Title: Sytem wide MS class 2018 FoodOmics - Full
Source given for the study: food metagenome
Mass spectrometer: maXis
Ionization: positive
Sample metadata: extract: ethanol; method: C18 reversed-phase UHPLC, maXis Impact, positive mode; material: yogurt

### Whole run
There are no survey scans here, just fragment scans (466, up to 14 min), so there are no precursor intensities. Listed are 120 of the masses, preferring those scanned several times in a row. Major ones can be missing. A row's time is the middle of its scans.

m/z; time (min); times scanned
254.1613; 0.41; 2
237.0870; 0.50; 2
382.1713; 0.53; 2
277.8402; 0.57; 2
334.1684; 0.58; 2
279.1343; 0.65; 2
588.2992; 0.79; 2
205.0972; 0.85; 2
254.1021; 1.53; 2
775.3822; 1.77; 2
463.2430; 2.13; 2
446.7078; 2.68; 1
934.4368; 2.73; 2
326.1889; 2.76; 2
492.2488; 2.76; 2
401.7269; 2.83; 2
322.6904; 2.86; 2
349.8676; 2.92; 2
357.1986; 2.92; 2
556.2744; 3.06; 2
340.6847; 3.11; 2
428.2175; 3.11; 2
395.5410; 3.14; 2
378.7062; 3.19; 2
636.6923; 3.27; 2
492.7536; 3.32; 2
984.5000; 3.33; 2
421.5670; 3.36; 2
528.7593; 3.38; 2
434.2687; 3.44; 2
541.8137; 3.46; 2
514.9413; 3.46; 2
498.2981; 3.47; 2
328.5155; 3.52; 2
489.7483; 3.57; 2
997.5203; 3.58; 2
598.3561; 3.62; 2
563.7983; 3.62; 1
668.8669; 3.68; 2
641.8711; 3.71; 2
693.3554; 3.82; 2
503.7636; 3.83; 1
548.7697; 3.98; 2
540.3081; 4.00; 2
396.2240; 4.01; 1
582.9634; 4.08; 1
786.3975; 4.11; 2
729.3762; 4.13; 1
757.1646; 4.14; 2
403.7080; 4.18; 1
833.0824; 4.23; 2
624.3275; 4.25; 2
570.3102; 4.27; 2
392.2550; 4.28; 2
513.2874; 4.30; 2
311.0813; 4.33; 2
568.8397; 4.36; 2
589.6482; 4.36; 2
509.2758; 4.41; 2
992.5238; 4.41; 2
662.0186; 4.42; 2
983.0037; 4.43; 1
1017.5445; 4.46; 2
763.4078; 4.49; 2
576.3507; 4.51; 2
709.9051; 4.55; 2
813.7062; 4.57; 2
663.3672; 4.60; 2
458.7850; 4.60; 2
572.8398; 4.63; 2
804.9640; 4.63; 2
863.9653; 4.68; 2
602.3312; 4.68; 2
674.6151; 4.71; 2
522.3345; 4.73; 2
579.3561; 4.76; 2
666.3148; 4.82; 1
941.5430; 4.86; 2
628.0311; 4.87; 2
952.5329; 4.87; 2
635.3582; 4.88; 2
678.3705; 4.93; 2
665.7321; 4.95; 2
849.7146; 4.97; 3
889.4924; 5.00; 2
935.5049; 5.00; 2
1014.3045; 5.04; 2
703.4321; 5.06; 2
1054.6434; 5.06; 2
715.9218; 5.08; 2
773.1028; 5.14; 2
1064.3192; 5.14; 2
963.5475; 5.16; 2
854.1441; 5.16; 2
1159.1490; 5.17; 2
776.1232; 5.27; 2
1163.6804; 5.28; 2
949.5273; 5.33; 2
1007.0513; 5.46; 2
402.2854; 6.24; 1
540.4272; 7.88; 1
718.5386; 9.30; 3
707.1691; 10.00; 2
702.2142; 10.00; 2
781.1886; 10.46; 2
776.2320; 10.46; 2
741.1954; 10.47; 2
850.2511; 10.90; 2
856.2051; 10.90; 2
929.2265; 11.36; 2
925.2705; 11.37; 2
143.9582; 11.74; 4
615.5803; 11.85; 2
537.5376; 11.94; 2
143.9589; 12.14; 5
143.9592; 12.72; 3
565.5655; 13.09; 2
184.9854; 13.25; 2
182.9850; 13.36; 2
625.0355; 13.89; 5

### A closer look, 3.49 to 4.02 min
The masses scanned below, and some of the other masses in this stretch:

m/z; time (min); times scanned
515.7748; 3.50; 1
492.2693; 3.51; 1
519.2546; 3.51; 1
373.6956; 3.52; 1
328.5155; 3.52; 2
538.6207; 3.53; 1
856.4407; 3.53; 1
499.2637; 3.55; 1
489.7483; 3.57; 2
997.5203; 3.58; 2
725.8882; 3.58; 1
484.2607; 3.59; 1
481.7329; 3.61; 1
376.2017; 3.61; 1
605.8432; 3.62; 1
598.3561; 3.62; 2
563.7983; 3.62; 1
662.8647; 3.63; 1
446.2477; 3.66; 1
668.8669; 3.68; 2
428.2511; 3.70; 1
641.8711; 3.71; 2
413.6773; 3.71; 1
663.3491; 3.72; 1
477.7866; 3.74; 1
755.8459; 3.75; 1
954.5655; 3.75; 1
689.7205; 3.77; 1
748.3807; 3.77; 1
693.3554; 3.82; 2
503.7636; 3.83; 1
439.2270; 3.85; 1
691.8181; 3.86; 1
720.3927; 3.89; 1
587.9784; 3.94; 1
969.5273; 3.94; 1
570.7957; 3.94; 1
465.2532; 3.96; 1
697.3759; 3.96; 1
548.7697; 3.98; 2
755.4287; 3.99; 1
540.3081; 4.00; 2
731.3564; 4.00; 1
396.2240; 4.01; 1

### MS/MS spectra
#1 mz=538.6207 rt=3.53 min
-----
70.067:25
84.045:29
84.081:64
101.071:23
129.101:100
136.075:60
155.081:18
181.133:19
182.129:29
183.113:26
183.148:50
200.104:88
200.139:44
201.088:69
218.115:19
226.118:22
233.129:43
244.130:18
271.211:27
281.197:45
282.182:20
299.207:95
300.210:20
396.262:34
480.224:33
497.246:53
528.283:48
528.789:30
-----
By mass alone: 101.071 C4H9N2O+, 84.081 C5H10N+, 84.045 C4H6NO+.

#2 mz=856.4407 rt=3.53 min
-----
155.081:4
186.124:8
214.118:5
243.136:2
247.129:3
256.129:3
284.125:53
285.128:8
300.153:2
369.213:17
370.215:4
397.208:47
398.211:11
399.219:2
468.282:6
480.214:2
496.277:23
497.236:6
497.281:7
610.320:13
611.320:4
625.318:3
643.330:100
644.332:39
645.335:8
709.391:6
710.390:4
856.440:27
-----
C37H62N9O14+; most likely C37H61N9O14 as [M+H]+. No structure assigned. Confidence 0.85. Class: Carboxylic acids and derivatives.
Peaks:
- 856.440 precursor
- 214.118 C9H16N3O3+
- 186.124 C8H16N3O2+
- 155.081 C7H11N2O2+
Chance of each structure for C37H61N9O14 [M+H]+:
- CCC(C)C(NC(=O)C(CCC(=O)O)NC(=O)CNC(=O)C1CCCN1C(=O)C(NC(=O)C(N)CC(N)=O)C(C)C)C(=O)NC(C(=O)NC(CCC(=O)O)C(=O)O)C(C)C (in silico), p=7%
- CC(C)CC(NC(=O)C(CCC(=O)O)NC(=O)CNC(=O)C1CCCN1C(=O)C(NC(=O)C(N)CC(N)=O)C(C)C)C(=O)NC(C(=O)NC(CCC(=O)O)C(=O)O)C(C)C (in silico), p=4%
- other, p=89%

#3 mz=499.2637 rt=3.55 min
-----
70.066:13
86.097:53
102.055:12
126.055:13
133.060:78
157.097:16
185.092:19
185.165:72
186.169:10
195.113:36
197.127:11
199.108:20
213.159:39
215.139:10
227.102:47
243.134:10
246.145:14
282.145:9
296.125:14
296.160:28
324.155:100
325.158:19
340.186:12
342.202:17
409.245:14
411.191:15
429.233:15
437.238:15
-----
By mass alone: 157.097 C7H13N2O2+, 102.055 C4H8NO2+, 86.097 C5H12N+.

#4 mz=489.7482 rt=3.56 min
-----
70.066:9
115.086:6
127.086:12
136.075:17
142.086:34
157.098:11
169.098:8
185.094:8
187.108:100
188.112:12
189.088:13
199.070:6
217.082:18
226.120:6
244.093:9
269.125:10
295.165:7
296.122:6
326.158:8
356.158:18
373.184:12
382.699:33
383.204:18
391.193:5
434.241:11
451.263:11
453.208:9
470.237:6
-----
By mass alone: 115.086 C5H11N2O+, 70.066 C4H8N+.

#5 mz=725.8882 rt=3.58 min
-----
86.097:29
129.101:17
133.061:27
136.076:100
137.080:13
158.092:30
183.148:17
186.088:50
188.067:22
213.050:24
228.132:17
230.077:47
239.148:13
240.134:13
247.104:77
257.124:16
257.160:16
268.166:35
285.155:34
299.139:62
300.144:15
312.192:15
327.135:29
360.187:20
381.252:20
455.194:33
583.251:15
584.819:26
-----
By mass alone: 158.092 C6H12N3O2+, 86.097 C5H12N+.

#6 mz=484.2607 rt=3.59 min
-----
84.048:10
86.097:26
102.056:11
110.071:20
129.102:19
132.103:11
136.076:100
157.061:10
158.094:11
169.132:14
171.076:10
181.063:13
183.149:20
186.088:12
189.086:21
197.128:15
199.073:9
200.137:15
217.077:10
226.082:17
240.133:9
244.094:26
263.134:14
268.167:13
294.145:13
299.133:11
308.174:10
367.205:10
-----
By mass alone: 171.076 C7H11N2O3+, 136.076 C8H10NO+, 110.071 C5H8N3+, 102.056 C4H8NO2+, 86.097 C5H12N+.

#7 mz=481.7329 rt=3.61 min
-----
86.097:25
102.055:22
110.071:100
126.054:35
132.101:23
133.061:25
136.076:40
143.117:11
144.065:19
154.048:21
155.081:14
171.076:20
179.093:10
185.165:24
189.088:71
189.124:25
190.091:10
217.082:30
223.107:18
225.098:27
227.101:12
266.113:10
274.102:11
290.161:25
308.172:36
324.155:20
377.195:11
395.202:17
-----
By mass alone: 171.076 C7H11N2O3+, 144.065 C6H10NO3+, 136.076 C8H10NO+, 102.055 C4H8NO2+, 86.097 C5H12N+.

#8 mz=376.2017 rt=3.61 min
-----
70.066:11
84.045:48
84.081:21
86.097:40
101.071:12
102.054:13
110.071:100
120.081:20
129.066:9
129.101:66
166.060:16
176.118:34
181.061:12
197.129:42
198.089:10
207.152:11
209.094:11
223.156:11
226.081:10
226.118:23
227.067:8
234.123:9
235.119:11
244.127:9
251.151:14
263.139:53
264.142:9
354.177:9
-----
By mass alone: 129.066 C5H9N2O2+, 120.081 C8H10N+, 110.071 C5H8N3+, 102.054 C4H8NO2+, 101.071 C4H9N2O+, 86.097 C5H12N+, 84.081 C5H10N+, 84.045 C4H6NO+. Candidate ion formulas, none certain: C15H30N5O4S+ 0.09.

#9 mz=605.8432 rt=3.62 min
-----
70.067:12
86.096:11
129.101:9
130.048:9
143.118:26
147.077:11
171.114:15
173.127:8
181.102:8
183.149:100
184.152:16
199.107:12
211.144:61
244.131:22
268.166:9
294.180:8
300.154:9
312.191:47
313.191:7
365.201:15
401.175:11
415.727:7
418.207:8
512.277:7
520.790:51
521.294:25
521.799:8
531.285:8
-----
By mass alone: 143.118 C7H15N2O+.

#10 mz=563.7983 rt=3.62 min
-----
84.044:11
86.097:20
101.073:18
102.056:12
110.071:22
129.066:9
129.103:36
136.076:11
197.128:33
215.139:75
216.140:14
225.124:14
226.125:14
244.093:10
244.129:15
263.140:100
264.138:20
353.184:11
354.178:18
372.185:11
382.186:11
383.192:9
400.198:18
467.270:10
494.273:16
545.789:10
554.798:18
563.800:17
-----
Losses from the precursor: H2O to 545.789. By mass alone: 136.076 C8H10NO+, 129.103 C6H13N2O+, 86.097 C5H12N+, 84.044 C4H6NO+.

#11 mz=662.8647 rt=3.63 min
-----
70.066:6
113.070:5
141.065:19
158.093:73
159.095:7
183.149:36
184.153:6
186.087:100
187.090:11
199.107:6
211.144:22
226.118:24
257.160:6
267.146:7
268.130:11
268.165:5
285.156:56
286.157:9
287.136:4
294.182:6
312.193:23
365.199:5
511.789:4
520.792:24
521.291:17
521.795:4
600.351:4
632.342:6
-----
By mass alone: 141.065 C6H9N2O2+, 70.066 C4H8N+.

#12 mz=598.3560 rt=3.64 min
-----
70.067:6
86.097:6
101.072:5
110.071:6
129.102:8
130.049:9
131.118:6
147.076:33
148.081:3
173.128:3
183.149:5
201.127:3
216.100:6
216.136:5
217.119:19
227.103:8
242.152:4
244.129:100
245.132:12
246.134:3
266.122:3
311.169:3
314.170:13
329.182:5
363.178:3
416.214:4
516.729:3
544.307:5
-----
Tentative composition C27H48N7O8+. Confidence 0.67.
Peaks:
- 544.307 C23H42N7O8+ (loss of C4H6)
- 329.182 C14H25N4O5+
- 244.129 C10H18N3O4+
- 216.100 C9H10N7+
- 183.149 C10H19N2O+
- 147.076 C5H11N2O3+
- 131.118 C6H15N2O+
- 129.102 C6H13N2O+
- 110.071 C5H8N3+
- 101.072 C4H9N2O+
- 86.097 C5H12N+

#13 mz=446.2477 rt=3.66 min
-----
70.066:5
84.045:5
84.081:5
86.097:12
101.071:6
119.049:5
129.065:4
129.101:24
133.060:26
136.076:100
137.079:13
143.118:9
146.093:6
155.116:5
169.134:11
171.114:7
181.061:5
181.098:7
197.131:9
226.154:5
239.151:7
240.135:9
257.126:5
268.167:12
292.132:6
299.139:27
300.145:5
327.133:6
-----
By mass alone: 169.134 C9H17N2O+, 136.076 C8H10NO+, 101.071 C4H9N2O+, 86.097 C5H12N+, 84.045 C4H6NO+.

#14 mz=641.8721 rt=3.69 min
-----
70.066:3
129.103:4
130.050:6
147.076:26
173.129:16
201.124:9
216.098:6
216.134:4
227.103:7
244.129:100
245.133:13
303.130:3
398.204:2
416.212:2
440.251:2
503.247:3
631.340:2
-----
By mass alone: 147.076 C5H11N2O3+, 130.050 C5H8NO3+.

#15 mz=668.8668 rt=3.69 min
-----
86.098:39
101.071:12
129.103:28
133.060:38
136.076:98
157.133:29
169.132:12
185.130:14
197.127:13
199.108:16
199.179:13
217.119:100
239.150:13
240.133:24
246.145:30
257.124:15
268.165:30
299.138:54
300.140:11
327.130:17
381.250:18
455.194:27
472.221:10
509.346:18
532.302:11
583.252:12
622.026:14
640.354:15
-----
By mass alone: 129.103 C6H13N2O+, 101.071 C4H9N2O+.

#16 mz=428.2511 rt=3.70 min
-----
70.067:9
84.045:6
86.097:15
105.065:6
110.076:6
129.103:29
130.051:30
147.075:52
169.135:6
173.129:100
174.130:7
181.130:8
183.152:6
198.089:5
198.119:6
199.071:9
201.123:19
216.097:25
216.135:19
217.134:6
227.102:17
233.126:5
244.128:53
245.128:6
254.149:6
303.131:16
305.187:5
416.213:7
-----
Tentative composition C19H34N5O6+. The call may need more than this one scan. Confidence 0.61.
Peaks:
- 305.187 C17H25N2O3+ (loss of C2H9N3O3)
- 303.131 C11H19N4O6+ (loss of C8H15N)
- 254.149 C12H20N3O3+ (loss of C7H14N2O3)
- 244.128 C10H18N3O4+ (loss of C9H16N2O2)
- 227.102 C10H15N2O4+
- 217.134 C13H17N2O+
- 216.135 C9H18N3O3+
- 216.097 C8H14N3O4+
- 201.123 C9H17N2O3+
- 199.071 C8H11N2O4+
- 181.130 C5H17N4O3+
- 173.129 C8H17N2O2+
- 129.103 C6H13N2O+
- 105.065 C3H9N2O2+
- 86.097 C5H12N+
- 84.045 C4H6NO+

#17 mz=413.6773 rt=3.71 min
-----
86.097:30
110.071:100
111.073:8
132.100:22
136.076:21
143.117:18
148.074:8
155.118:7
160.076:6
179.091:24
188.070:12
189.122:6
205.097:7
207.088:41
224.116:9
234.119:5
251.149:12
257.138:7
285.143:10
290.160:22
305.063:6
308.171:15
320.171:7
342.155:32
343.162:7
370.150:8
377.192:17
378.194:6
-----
By mass alone: 155.118 C8H15N2O+, 110.071 C5H8N3+, 86.097 C5H12N+.

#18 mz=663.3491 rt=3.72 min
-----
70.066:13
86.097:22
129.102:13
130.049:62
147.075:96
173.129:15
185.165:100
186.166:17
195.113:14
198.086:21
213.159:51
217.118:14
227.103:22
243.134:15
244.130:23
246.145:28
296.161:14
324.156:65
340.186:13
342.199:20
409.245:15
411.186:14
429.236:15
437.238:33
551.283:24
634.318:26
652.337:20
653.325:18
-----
By mass alone: 130.049 C5H8NO3+, 86.097 C5H12N+, 70.066 C4H8N+.

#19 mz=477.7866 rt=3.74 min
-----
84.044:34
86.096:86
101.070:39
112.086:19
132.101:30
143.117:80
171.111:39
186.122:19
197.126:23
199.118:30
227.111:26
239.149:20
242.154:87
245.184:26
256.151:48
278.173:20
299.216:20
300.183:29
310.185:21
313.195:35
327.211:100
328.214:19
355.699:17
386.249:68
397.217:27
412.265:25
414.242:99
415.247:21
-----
By mass alone: 101.070 C4H9N2O+, 86.096 C5H12N+, 84.044 C4H6NO+.

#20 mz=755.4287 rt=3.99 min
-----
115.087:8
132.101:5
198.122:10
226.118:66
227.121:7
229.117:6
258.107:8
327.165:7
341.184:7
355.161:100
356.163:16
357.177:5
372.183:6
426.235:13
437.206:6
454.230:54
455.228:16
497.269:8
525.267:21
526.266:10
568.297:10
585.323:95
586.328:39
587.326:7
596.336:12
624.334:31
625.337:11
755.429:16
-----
C34H59N8O11+; most likely C34H58N8O11 as [M+H]+. No structure assigned. Confidence 0.91.
Peaks:
- 755.429 precursor
- 624.334 C28H46N7O9+ (loss of C6H13NO2)
- 526.266 C26H40NO10+
- 455.228 C23H35O9+
- 226.118 C10H16N3O3+
- 115.087 C5H11N2O+

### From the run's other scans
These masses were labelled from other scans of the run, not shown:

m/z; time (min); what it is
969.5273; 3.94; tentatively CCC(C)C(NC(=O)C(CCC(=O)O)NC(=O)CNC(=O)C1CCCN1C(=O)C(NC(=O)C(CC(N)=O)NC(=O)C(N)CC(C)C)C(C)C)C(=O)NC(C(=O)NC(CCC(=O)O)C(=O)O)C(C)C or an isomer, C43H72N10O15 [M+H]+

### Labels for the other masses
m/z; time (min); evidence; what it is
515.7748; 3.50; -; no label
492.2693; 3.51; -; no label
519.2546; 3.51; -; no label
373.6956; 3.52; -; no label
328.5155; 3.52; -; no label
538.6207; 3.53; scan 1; no label
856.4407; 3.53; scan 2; probably C37H61N9O14 [M+H]+
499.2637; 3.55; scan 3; no label
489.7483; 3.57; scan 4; no label
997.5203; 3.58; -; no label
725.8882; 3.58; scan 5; no label
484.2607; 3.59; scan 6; no label
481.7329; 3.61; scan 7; no label
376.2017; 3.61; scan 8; no label
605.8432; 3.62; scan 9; no label
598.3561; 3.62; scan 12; tentatively C27H48N7O8+
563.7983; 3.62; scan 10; no label
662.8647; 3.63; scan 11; no label
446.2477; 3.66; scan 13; no label
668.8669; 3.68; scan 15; no label
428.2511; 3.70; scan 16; tentatively C19H34N5O6+
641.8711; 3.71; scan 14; no label
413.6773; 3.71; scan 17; no label
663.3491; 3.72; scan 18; no label
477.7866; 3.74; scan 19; no label
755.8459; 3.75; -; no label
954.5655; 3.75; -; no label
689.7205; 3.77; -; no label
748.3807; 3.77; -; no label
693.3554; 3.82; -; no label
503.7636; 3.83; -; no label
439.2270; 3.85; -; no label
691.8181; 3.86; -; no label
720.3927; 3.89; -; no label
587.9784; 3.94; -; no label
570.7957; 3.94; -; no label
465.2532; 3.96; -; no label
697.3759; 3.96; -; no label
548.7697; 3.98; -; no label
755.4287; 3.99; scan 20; probably C34H58N8O11 [M+H]+
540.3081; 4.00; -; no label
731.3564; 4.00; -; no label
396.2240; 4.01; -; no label